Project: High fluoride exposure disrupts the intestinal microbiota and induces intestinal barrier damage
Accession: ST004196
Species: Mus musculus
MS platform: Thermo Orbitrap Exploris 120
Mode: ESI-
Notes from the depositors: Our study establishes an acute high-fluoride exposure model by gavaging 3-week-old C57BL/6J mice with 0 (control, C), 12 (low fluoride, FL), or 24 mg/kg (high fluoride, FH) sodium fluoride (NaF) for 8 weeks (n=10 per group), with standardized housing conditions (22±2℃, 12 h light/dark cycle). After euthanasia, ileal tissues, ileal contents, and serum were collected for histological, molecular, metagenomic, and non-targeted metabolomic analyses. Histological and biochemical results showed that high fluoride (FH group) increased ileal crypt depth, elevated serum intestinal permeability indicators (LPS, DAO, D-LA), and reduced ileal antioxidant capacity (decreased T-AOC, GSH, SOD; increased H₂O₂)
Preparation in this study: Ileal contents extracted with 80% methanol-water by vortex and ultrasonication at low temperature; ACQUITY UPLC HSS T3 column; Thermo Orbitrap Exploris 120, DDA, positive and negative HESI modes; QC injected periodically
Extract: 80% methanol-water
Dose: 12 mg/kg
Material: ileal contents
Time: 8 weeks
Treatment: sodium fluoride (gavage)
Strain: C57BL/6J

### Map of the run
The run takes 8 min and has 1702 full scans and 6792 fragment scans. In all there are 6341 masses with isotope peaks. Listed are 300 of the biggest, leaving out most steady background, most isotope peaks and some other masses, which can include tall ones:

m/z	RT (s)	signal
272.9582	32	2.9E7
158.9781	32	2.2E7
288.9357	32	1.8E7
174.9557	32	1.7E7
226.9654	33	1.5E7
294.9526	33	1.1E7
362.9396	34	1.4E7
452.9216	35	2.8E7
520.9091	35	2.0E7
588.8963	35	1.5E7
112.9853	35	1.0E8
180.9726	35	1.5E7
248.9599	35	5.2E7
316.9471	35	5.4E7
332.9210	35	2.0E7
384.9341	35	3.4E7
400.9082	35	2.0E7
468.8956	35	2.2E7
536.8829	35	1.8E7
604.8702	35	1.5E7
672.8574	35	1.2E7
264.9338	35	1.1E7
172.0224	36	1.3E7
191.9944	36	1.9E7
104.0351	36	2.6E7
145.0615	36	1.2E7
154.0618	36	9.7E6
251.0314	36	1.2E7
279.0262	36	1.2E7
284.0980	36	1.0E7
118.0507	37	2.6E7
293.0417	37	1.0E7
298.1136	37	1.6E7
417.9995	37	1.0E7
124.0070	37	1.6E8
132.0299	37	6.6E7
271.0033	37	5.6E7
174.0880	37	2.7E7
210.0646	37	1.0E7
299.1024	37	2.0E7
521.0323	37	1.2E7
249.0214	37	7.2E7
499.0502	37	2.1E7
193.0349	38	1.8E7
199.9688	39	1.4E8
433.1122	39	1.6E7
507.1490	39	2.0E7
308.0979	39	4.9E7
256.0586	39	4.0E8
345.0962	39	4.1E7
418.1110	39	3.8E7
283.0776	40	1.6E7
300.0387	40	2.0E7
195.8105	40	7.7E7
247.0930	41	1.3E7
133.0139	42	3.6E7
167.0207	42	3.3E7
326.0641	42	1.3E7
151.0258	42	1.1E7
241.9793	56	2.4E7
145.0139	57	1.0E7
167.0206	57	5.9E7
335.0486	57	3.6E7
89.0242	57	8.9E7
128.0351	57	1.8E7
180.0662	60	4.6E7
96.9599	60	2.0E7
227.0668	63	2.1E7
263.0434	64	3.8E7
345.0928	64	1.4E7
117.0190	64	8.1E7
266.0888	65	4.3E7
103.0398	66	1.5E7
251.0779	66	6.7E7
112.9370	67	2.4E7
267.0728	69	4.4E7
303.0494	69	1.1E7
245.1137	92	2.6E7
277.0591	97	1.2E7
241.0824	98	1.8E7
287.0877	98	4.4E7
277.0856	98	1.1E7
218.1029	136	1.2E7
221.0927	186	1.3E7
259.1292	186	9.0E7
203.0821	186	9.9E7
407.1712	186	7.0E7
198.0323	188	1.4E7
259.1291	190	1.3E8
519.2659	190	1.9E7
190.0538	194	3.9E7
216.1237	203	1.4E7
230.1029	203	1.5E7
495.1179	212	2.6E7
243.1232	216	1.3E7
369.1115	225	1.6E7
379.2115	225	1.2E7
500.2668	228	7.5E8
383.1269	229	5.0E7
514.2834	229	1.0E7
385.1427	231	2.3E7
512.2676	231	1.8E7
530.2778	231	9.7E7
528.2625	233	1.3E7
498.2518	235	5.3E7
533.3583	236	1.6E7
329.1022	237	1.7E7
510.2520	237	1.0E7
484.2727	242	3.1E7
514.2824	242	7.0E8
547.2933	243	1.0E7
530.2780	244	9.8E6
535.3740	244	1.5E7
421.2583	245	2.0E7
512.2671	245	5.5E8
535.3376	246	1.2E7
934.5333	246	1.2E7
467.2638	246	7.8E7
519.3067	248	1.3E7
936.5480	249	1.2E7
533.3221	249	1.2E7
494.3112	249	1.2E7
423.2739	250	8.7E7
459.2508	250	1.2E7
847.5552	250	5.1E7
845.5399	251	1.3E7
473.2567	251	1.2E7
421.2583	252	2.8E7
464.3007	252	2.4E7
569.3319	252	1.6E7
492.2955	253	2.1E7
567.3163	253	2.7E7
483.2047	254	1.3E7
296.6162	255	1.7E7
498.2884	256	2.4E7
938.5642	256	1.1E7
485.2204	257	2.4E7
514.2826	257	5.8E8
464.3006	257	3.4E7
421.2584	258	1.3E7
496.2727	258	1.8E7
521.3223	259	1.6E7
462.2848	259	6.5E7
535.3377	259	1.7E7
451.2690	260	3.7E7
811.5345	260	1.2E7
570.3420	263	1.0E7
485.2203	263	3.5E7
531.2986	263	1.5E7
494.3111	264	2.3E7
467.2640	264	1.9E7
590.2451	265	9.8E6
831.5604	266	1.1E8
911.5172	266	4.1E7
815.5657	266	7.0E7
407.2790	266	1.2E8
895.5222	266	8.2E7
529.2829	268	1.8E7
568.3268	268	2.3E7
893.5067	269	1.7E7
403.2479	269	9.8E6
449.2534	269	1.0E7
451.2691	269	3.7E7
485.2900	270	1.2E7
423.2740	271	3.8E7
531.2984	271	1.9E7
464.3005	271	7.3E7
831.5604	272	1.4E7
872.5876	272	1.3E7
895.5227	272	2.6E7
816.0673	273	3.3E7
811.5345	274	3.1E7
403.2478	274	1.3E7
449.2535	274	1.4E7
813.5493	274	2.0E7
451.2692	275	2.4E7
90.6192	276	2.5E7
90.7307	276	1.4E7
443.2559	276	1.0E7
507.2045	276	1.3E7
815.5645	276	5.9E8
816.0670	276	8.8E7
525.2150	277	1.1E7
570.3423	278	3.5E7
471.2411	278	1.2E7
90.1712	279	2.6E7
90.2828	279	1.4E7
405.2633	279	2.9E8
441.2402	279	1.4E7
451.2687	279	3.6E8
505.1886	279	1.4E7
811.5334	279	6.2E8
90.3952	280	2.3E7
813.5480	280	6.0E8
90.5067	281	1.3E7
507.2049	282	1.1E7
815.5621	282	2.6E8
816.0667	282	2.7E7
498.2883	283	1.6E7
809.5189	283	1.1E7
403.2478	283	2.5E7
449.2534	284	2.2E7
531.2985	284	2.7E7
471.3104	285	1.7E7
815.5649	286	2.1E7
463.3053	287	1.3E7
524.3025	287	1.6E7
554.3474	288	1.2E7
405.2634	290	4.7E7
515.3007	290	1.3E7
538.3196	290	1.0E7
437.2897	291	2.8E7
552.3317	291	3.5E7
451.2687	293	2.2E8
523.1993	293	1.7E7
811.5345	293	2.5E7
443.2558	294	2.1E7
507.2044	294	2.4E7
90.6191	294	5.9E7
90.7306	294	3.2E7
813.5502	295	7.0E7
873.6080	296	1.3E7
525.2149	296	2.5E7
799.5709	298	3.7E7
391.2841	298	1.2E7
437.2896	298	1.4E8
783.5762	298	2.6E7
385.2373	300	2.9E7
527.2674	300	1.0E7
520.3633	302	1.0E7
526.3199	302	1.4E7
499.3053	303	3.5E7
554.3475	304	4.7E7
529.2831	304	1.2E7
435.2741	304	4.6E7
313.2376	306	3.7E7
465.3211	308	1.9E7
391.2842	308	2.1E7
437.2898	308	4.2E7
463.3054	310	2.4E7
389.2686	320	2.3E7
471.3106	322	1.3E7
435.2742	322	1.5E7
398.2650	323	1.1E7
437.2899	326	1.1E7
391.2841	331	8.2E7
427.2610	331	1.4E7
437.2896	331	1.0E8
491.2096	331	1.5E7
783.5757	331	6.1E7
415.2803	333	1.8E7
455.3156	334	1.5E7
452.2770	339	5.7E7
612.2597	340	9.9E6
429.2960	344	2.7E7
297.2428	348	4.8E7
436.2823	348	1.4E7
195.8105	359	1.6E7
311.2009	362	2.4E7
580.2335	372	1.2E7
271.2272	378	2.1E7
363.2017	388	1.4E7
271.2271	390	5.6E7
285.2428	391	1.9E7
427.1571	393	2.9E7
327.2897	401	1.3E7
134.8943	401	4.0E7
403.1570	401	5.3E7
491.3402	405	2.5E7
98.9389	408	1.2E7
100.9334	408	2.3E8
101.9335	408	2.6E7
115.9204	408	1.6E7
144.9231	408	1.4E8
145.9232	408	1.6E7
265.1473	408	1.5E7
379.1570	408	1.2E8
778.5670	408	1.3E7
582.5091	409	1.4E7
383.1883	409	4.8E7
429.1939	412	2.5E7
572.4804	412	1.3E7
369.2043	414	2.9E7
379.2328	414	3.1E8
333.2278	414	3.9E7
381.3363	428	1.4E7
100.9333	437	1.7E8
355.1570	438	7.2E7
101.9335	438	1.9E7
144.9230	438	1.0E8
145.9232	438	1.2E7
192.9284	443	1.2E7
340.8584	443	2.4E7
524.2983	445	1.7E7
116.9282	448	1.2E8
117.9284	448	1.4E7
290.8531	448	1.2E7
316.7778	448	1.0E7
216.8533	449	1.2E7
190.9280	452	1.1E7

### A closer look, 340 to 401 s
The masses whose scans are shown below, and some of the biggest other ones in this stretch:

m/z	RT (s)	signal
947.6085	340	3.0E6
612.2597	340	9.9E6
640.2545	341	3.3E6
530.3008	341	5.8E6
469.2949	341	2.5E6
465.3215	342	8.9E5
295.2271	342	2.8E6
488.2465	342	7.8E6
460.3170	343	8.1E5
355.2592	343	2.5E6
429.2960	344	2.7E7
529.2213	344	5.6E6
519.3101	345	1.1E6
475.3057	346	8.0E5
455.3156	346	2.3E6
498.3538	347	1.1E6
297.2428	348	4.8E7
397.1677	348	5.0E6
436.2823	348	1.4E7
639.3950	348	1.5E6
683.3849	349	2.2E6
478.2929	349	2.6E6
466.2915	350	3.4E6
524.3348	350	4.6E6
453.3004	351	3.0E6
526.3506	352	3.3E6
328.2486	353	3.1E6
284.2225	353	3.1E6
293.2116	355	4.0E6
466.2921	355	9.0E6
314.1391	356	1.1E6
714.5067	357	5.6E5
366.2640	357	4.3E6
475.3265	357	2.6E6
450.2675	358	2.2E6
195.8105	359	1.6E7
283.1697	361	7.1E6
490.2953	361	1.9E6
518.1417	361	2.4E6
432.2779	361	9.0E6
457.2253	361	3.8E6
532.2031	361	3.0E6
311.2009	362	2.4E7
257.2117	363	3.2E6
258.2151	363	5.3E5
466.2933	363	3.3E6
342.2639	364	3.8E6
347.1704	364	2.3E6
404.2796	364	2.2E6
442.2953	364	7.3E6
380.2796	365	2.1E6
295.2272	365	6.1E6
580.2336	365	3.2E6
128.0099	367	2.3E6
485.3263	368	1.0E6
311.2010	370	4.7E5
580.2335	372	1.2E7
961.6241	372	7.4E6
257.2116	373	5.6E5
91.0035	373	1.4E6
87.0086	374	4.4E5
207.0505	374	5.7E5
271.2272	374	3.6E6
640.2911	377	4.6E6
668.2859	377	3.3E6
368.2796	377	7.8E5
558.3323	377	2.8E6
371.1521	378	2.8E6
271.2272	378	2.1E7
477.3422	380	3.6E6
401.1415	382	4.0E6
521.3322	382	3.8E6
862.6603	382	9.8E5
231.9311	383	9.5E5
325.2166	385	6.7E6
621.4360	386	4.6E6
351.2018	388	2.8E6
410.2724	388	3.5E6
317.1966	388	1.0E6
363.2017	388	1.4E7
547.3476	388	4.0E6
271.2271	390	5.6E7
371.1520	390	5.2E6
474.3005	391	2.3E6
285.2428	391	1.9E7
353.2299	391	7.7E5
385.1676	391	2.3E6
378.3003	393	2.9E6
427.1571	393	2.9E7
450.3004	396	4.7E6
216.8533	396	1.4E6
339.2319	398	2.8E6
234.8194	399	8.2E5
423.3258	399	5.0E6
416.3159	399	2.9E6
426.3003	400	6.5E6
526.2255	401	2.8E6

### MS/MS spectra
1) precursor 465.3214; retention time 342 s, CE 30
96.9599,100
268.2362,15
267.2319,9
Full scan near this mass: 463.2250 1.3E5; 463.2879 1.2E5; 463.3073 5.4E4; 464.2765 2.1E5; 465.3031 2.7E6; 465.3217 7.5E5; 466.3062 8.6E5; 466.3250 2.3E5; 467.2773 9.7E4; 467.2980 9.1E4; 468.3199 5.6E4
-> Tentative composition C27H45O6-. Another ion of the same compound would help confirm this. The spectrum may be mixed.

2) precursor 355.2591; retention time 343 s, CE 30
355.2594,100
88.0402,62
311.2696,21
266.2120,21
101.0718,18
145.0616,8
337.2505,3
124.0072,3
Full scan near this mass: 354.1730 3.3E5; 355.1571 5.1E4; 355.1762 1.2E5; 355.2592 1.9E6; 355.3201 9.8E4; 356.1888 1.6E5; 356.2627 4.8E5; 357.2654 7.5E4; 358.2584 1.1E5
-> Ion formula C19H35N2O4-; adduct and structure open.
Assigned peaks: 88.0402 = C3H6NO2-; 101.0718 = C4H9N2O-; 145.0616 = C5H9N2O3-; 266.2120 = C16H28NO2- (loss of C3H7NO2); 311.2696 = C18H35N2O2- (loss of CO2); 355.2594 = C19H35N2O4- precursor

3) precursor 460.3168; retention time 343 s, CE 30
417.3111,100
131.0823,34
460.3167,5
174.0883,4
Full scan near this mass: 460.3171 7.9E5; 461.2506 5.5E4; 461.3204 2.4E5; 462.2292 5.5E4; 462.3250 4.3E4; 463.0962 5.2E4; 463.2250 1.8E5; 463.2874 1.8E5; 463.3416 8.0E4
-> Ion C26H42N3O4-, likely [M-H]- of C26H43N3O4; structure open.
Assigned peaks: 131.0823 = C5H11N2O2-; 417.3111 = C25H41N2O3- (loss of HNCO); 460.3167 = C26H42N3O4- precursor

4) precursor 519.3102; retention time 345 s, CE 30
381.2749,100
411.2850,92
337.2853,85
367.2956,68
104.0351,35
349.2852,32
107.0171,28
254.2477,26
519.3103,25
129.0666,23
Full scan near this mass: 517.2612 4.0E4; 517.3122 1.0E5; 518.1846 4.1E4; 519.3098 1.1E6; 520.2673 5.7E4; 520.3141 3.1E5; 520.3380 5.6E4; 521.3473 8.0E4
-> Formula candidates: C25H47N2O7S-, score 0.29. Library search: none.

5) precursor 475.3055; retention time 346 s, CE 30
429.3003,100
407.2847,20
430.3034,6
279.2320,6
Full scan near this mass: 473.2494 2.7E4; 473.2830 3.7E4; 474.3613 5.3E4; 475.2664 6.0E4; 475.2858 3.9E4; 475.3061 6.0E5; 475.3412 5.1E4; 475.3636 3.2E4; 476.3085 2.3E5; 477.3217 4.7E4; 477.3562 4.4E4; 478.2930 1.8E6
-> Neutral losses: CH2O2 to 429.3003. Formula candidates: C28H43O6-, score 0.89. Under C28H43O6-: peaks explained: 429.3003 C27H41O4-, 279.2320 C18H31O2-. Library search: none.

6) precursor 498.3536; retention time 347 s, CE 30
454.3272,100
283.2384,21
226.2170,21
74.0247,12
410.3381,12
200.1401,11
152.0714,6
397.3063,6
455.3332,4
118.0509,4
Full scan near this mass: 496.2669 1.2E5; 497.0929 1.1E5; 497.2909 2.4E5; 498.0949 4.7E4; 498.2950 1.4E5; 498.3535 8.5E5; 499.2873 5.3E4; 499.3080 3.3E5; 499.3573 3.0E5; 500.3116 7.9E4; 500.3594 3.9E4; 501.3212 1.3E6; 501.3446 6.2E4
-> Ion C26H48N3O6-, likely [M-H]- of C26H49N3O6; structure open.
Assigned peaks: 74.0247 = C2H4NO2-; 152.0714 = C8H10NO2-; 200.1401 = C9H18N3O2-; 226.2170 = C14H28NO-; 283.2384 = C16H31N2O2-; 397.3063 = C22H41N2O4- (loss of C4H7NO2); 410.3381 = C23H44N3O3- (loss of C3H4O3); 454.3272 = C24H44N3O5- (loss of C2H4O)

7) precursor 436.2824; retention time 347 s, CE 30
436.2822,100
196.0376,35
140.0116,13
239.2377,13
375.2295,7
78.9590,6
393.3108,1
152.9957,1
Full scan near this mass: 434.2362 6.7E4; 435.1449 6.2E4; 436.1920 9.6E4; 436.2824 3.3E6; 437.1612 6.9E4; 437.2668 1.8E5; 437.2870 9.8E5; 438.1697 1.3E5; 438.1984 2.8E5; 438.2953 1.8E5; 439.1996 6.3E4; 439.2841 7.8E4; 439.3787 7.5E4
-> Ion formula C21H43NO6P-; adduct and structure open. Likely class: Glycerophospholipids.
Assigned peaks: 78.9590 = O3P-; 140.0116 = C2H7NO4P-; 196.0376 = C5H11NO5P-; 239.2377 = C16H31O- (loss of C5H12NO5P); 375.2295 = C19H36O5P- (loss of C2H7NO); 436.2822 = C21H43NO6P- precursor

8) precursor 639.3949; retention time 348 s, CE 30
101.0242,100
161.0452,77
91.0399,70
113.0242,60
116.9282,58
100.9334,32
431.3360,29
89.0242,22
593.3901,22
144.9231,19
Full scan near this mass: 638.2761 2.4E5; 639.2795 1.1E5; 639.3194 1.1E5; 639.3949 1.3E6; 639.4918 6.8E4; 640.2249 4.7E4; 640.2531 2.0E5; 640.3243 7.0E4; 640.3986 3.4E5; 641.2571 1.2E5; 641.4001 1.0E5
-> Ion formula C31H59O13-; adduct and structure open.
Assigned peaks: 89.0242 = C3H5O3-; 91.0399 = C3H7O3-; 101.0242 = C4H5O3-; 113.0242 = C5H5O3-; 161.0452 = C6H9O5-; 431.3360 = C24H47O6-; 593.3901 = C30H57O11- (loss of CH2O2)

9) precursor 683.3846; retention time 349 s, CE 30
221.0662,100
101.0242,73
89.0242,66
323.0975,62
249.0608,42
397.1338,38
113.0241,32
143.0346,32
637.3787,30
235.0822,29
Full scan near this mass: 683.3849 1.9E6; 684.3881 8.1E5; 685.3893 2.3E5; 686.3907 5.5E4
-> Ion formula C32H59O15-; adduct and structure open.
Assigned peaks: 89.0242 = C3H5O3-; 101.0242 = C4H5O3-; 113.0241 = C5H5O3-; 143.0346 = C6H7O4-; 221.0662 = C8H13O7-; 235.0822 = C9H15O7-; 249.0608 = C9H13O8-; 323.0975 = C12H19O10-; 397.1338 = C15H25O12-; 637.3787 = C31H57O13- (loss of CH2O2)

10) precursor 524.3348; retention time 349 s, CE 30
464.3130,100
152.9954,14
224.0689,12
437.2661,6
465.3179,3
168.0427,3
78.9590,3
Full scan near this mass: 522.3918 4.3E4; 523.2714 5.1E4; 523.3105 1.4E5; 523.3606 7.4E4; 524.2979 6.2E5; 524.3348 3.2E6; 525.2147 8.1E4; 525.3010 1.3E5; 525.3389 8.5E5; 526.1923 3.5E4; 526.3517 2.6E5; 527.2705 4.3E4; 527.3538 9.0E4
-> Ion formula C25H51NO8P-; adduct and structure open.
Assigned peaks: 152.9954 = C3H6O5P-; 224.0689 = C7H15NO5P-; 437.2661 = C21H42O7P- (loss of C4H9NO); 464.3130 = C23H47NO6P- (loss of C2H4O2)

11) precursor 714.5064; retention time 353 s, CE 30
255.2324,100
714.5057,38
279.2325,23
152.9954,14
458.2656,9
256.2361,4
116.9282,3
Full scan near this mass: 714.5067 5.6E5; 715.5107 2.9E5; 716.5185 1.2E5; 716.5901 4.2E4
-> Ion C39H73NO8P-, likely [M-H]- of C39H74NO8P; structure open.
Assigned peaks: 152.9954 = C3H6O5P-; 255.2324 = C16H31O2-; 279.2325 = C18H31O2-; 458.2656 = C23H41NO6P-; 714.5057 = C39H73NO8P- precursor
Ranked candidates for C39H74NO8P [M-H]-: LNAPE 16:0/N-18:2, CCCCCC=CCC=CCCCCCCCC(=O)NCCOP(=O)(O)OCC(O)COC(=O)CCCCCCCCCCCCCCC, p=17%; CCCC=CCC=CCCCCCCCC(=O)NCCOP(=O)(O)OCC(O)COC(=O)CCCCCCCCCCCCCCCCC, p=4%; CCCCC=CCC=CCCCCCCCC(=O)NCCOP(=O)(O)OCC(O)COC(=O)CCCCCCCCCCCCCCCC, p=4%; CCCCCCC=CCC=CCCCCCCCC(=O)NCCOP(=O)(O)OCC(O)COC(=O)CCCCCCCCCCCCCC, p=4%; something else, p=71%

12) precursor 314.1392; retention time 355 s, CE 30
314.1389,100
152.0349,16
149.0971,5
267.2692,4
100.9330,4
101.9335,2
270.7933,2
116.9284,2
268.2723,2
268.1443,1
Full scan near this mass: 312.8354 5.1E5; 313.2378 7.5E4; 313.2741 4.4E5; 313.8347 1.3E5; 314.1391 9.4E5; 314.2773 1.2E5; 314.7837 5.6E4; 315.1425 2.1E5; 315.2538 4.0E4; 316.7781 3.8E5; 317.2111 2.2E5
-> Ion C18H20NO4-, likely [M-H]- of C18H21NO4; structure open.
Assigned peaks: 149.0971 = C10H13O- (loss of C8H7NO3); 152.0349 = C7H6NO3- (loss of C11H14O); 314.1389 = C18H20NO4- precursor
Ranked candidates for C18H21NO4 [M-H]-: Cc1cc([N+](=O)[O-])cc(Cc2cc(C(C)(C)C)ccc2O)c1O (in silico), p=12%; something else, p=88%

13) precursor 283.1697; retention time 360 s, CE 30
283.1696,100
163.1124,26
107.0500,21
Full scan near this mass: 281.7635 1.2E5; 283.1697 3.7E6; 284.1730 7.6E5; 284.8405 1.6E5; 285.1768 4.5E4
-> Ion C19H23O2-, likely [M-H]- of C19H24O2; structure open.
Assigned peaks: 107.0500 = C7H7O- (loss of C12H16O); 163.1124 = C11H15O- (loss of C8H8O); 283.1696 = C19H23O2- precursor
Ranked candidates for C19H24O2 [M-H]-: Cc1ccc(O)c(Cc2cc(C)cc(C(C)(C)C)c2O)c1, p=47%; something else, p=53%

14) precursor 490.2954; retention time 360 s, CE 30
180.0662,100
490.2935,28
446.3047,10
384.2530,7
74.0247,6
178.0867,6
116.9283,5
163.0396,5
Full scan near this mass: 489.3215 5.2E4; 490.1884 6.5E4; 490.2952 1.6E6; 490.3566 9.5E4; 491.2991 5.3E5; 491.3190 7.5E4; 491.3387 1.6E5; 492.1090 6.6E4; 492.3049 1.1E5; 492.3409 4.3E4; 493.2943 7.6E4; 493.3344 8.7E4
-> Ion C31H40NO4-, likely [M-H]- of C31H41NO4; structure open.
Assigned peaks: 74.0247 = C2H4NO2-; 163.0396 = C9H7O3-; 178.0867 = C10H12NO2-; 180.0662 = C9H10NO3-; 384.2530 = C24H34NO3- (loss of C7H6O); 446.3047 = C30H40NO2- (loss of CO2); 490.2935 = C31H40NO4- precursor

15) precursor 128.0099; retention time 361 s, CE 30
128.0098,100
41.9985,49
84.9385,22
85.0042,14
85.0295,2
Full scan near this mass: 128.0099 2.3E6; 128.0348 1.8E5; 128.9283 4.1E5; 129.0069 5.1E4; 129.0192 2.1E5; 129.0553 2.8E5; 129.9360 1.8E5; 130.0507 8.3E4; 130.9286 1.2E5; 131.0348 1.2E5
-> Ion formula C3H2N3O3-; adduct and structure open.
Assigned peaks: 41.9985 = CNO- (loss of C2H2N2O2); 85.0042 = C2HN2O2- (loss of HNCO); 128.0098 = C3H2N3O3- precursor

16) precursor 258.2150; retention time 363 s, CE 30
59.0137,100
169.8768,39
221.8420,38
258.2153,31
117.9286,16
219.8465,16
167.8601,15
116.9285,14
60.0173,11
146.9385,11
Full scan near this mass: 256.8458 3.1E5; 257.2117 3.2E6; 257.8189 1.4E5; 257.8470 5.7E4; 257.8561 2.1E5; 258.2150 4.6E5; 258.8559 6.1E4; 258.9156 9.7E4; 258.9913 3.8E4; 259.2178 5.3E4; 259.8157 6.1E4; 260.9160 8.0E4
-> Ion formula C15H29O3-; adduct and structure open. What was isolated is the M+1 isotope of that ion. The spectrum may be mixed.

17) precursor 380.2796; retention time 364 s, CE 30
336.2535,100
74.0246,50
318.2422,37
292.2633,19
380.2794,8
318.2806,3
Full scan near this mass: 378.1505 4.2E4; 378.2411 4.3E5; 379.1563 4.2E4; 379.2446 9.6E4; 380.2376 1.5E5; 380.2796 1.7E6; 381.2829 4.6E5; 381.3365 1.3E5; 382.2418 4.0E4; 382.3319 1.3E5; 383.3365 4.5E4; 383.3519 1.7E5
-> Ion formula C22H38NO4-; adduct and structure open. Likely class: Carboxylic acids and derivatives. May be an in-source fragment.
Assigned peaks: 74.0246 = C2H4NO2-; 292.2633 = C19H34NO- (loss of C3H4O3); 336.2535 = C20H34NO3- (loss of C2H4O); 380.2794 = C22H38NO4- precursor

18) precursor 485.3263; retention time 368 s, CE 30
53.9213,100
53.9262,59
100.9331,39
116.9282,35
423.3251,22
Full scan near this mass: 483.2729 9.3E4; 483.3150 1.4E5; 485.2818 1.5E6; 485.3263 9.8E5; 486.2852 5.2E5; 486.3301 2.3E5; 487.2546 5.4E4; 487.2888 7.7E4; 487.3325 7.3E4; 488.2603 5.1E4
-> Tentative composition C30H45O5-. The spectrum may be mixed.

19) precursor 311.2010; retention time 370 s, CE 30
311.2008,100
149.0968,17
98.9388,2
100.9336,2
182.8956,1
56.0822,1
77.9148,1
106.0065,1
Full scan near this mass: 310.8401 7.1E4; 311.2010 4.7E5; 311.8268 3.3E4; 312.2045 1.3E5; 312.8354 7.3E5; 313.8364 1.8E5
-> Ion C21H27O2-, likely [M-H]- of C21H28O2; structure open.
Assigned peaks: 149.0968 = C10H13O- (loss of C11H14O); 311.2008 = C21H27O2- precursor
Ranked candidates for C21H28O2 [M-H]-: 2-[(3,5-diethyl-2-hydroxyphenyl)methyl]-4,6-diethylphenol, CCc1cc(CC)c(O)c(Cc2cc(CC)cc(CC)c2O)c1, p=10%; 4-tert-butyl-2-[(5-tert-butyl-2-hydroxyphenyl)methyl]phenol, CC(C)(C)c1ccc(O)c(Cc2cc(C(C)(C)C)ccc2O)c1, p=7%; 2-tert-butyl-6-[(3-tert-butyl-2-hydroxyphenyl)methyl]phenol, CC(C)(C)c1cccc(Cc2cccc(C(C)(C)C)c2O)c1O, p=5%; 2-tert-butyl-4-[(3-tert-butyl-4-hydroxyphenyl)methyl]phenol, CC(C)(C)c1cc(Cc2ccc(O)c(C(C)(C)C)c2)ccc1O, p=4%; Cc1cc(O)c(C(C)C)cc1Cc1cc(C(C)C)c(O)cc1C, p=4%; something else, p=70%

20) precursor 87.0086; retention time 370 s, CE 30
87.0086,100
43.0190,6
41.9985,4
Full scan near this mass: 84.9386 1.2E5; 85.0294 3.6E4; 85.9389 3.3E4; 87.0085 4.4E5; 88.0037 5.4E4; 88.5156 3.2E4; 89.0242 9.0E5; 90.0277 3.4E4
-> Ion formula C3H3O3-; adduct and structure open.
Assigned peaks: 43.0190 = C2H3O- (loss of CO2); 87.0086 = C3H3O3- precursor

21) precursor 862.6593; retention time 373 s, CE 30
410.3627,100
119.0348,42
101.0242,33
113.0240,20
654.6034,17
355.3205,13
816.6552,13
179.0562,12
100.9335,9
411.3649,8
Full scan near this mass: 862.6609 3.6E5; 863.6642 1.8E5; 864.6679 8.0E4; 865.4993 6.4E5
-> Ion formula C47H92NO12-; adduct and structure open.
Assigned peaks: 101.0242 = C4H5O3-; 113.0240 = C5H5O3-; 119.0348 = C4H7O4-; 179.0562 = C6H11O6-; 355.3205 = C22H43O3-; 410.3627 = C25H48NO3-; 654.6034 = C40H80NO5-; 816.6552 = C46H90NO10- (loss of CH2O2)

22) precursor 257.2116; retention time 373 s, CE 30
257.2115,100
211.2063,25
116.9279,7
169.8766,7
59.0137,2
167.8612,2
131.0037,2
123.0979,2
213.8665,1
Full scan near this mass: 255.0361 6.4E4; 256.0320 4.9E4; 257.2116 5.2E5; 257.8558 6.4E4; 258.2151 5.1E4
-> Ion formula C15H29O3-; adduct and structure open.
Assigned peaks: 59.0137 = C2H3O2- (loss of C13H26O); 211.2063 = C14H27O- (loss of CH2O2); 257.2115 = C15H29O3- precursor

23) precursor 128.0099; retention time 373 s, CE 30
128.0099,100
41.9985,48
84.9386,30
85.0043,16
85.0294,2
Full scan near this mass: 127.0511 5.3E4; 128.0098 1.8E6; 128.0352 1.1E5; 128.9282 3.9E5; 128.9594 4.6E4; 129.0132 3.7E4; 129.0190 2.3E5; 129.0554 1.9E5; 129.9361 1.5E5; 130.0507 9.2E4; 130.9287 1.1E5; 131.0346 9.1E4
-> Ion formula C3H2N3O3-; adduct and structure open.
Assigned peaks: 41.9985 = CNO- (loss of C2H2N2O2); 85.0043 = C2HN2O2- (loss of HNCO); 128.0099 = C3H2N3O3- precursor

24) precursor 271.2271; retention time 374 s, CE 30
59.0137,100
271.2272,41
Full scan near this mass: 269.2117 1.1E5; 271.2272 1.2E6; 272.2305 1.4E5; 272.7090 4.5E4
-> Ion formula C16H31O3-; adduct and structure open.
Assigned peaks: 59.0137 = C2H3O2-; 271.2272 = C16H31O3- precursor

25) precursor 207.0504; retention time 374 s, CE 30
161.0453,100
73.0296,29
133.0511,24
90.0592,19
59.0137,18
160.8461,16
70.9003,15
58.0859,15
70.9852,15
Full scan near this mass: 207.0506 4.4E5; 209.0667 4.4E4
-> Ion formula C7H11O7-; adduct and structure open.
Assigned peaks: 59.0137 = C2H3O2- (loss of C5H8O5); 73.0296 = C3H5O2- (loss of C4H6O5); 133.0511 = C5H9O4- (loss of C2H2O3); 161.0453 = C6H9O5- (loss of CH2O2)

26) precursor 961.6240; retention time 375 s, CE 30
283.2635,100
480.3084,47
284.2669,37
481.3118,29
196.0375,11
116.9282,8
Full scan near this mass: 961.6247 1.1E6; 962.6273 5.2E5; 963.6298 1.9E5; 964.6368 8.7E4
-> Ion formula C46H95N2O14P2-; adduct and structure open. Likely class: Glycerophospholipids.
Assigned peaks: 196.0375 = C5H11NO5P-; 283.2635 = C18H35O2-; 480.3084 = C23H47NO7P-

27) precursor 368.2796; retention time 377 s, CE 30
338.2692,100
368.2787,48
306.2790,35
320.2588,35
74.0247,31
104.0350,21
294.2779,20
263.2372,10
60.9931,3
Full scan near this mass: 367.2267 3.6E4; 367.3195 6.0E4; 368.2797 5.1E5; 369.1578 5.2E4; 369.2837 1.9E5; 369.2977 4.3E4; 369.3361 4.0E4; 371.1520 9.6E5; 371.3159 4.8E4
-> Ion C21H38NO4-, likely [M-H]- of C21H39NO4; structure open.
Assigned peaks: 74.0247 = C2H4NO2-; 104.0350 = C3H6NO3-; 263.2372 = C18H31O- (loss of C3H7NO3); 306.2790 = C20H36NO- (loss of CH2O3); 320.2588 = C20H34NO2- (loss of CH4O2); 338.2692 = C20H36NO3- (loss of CH2O); 368.2787 = C21H38NO4- precursor

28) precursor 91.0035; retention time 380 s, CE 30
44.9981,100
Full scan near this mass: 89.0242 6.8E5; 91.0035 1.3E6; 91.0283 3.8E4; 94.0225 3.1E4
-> Ion formula C2H3O4-; adduct and structure open.
Assigned peaks: 44.9981 = CHO2- (loss of CH2O2)

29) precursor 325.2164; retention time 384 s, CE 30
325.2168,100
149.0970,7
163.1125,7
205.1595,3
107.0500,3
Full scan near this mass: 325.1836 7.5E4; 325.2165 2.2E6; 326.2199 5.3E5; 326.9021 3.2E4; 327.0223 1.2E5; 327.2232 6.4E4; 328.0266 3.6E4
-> Ion C22H29O2-, likely [M-H]- of C22H30O2; structure open.
Assigned peaks: 107.0500 = C7H7O-; 149.0970 = C10H13O- (loss of C12H16O); 163.1125 = C11H15O- (loss of C11H14O); 205.1595 = C14H21O- (loss of C8H8O); 325.2168 = C22H29O2- precursor
Ranked candidates for C22H30O2 [M-H]-: Cc1cc(Cc2cc(C)cc(C(C)(C)C)c2O)c(O)c(C(C)C)c1, p=15%; 2,4-ditert-butyl-6-[(2-hydroxy-5-methylphenyl)methyl]phenol, Cc1ccc(O)c(Cc2cc(C(C)(C)C)cc(C(C)(C)C)c2O)c1, p=6%; 2,6-ditert-butyl-4-[(2-hydroxy-5-methylphenyl)methyl]phenol, Cc1ccc(O)c(Cc2cc(C(C)(C)C)c(O)c(C(C)(C)C)c2)c1, p=3%; something else, p=76%

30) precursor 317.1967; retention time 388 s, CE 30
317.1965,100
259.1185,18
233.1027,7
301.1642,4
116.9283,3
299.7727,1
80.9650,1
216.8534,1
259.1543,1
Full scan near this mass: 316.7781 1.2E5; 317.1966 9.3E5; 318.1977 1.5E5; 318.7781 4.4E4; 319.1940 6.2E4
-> Formula candidates: C16H29O6-, score 0.79. If right, neutral C16H30O6, [M-H]-. Under C16H29O6-: fragments: 301.1642 C15H25O6-, 259.1185 C12H19O6-, 233.1027 C10H17O6-. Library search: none.

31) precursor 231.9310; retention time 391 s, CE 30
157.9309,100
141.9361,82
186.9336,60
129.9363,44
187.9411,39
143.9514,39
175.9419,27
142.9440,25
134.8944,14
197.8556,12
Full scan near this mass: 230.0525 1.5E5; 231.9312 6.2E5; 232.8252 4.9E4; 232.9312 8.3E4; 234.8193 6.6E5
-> Likely inorganic or metal-containing ion.

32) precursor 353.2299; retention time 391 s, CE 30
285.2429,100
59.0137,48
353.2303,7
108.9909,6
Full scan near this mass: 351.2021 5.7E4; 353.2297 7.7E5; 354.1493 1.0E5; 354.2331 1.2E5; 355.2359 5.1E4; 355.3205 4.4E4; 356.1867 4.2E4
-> Tentative composition C18H34NaO5-. Another ion of the same compound would help confirm this.
Assigned peaks: 59.0137 = C2H3O2-; 108.9909 = C3H2NaO3-; 285.2429 = C17H33O3- (loss of CHNaO2); 353.2303 = C18H34NaO5- precursor

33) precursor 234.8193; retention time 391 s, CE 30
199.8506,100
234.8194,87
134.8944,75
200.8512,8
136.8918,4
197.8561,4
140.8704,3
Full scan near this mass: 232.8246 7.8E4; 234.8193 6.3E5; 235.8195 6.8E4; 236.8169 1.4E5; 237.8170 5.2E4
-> Likely inorganic or metal-containing ion.

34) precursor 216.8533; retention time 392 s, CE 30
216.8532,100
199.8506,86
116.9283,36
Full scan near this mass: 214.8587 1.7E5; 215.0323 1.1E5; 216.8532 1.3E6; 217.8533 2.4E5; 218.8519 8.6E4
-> Likely inorganic or metal-containing ion.

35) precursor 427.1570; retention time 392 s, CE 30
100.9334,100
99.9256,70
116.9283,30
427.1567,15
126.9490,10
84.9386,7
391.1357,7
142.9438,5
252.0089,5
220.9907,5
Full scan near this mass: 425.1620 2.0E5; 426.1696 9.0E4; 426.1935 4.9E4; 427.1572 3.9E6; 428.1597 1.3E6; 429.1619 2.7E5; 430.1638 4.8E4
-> Reads as iron adduct ion (FeC15H35N2O6S-).

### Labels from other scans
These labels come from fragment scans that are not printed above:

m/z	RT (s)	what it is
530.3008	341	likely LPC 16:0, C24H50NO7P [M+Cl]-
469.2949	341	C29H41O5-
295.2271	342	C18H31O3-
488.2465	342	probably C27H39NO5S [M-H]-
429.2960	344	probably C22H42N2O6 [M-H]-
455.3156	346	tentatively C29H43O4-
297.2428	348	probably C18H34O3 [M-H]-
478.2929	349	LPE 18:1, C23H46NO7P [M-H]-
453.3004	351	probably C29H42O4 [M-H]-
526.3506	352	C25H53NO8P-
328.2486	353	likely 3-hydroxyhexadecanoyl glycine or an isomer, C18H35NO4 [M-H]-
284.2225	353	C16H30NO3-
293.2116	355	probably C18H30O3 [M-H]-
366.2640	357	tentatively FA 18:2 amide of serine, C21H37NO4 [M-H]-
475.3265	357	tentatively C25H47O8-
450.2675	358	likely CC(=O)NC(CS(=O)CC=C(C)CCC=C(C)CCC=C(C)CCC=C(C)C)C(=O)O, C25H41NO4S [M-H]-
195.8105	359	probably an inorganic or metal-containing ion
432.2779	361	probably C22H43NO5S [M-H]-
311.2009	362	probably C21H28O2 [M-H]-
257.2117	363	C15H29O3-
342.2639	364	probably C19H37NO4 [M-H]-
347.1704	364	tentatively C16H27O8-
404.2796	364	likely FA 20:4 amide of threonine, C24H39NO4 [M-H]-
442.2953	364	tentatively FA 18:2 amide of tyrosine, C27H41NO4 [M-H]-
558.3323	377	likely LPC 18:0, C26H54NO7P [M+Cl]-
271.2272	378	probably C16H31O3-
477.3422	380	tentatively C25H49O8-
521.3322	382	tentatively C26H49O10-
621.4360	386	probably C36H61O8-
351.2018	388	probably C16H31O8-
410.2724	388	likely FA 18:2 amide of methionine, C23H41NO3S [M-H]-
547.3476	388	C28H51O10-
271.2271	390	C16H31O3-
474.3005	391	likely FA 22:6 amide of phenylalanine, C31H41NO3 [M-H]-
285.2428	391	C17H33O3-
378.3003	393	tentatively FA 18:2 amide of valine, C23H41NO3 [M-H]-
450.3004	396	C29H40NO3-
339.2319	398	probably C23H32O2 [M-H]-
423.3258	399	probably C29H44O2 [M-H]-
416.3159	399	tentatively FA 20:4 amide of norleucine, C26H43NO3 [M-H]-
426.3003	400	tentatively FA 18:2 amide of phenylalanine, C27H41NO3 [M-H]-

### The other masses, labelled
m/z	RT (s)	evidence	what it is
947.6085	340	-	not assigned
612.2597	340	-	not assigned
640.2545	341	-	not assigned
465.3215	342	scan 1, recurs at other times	tentatively C27H45O6- (the spectrum may be mixed) (perhaps background, or a peak's tail)
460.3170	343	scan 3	probably C26H43N3O4 [M-H]-
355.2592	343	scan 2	C19H35N2O4-
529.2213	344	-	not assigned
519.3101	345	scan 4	not assigned
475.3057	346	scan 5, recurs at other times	not assigned (perhaps background, or a peak's tail)
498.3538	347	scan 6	probably C26H49N3O6 [M-H]-
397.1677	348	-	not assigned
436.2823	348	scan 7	C21H43NO6P-
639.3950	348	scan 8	C31H59O13-
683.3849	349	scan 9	C32H59O15-
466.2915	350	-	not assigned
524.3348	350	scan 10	C25H51NO8P-
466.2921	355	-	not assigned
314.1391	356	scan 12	probably C18H21NO4 [M-H]-
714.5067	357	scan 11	probably C39H74NO8P [M-H]-
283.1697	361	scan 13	probably C19H24O2 [M-H]-
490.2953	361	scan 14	probably C31H41NO4 [M-H]-
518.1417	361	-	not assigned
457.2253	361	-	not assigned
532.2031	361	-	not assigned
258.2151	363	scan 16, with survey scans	probably an isotope peak of 257.2117
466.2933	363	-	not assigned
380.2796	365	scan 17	C22H38NO4-
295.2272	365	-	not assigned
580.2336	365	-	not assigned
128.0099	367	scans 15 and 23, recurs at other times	C3H2N3O3- (perhaps background, or a peak's tail)
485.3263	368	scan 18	tentatively C30H45O5- (the spectrum may be mixed)
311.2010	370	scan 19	probably C21H28O2 [M-H]-
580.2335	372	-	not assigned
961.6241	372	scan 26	C46H95N2O14P2-
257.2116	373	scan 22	C15H29O3-
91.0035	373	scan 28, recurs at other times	C2H3O4- (perhaps background, or a peak's tail)
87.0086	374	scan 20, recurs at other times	C3H3O3- (perhaps background, or a peak's tail)
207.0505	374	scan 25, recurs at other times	C7H11O7- (perhaps background, or a peak's tail)
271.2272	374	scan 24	C16H31O3-
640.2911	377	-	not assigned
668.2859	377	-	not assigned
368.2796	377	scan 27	probably C21H39NO4 [M-H]-
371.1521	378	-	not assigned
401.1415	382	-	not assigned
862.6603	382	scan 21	C47H92NO12-
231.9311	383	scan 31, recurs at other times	probably an inorganic or metal-containing ion (perhaps background, or a peak's tail)
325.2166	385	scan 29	probably C22H30O2 [M-H]-
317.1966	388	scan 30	not assigned
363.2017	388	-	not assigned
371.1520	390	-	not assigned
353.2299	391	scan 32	tentatively C18H34NaO5-
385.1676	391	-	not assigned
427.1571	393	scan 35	probably an iron adduct ion
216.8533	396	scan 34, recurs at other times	probably an inorganic or metal-containing ion (perhaps background, or a peak's tail)
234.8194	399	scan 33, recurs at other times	probably an inorganic or metal-containing ion (perhaps background, or a peak's tail)
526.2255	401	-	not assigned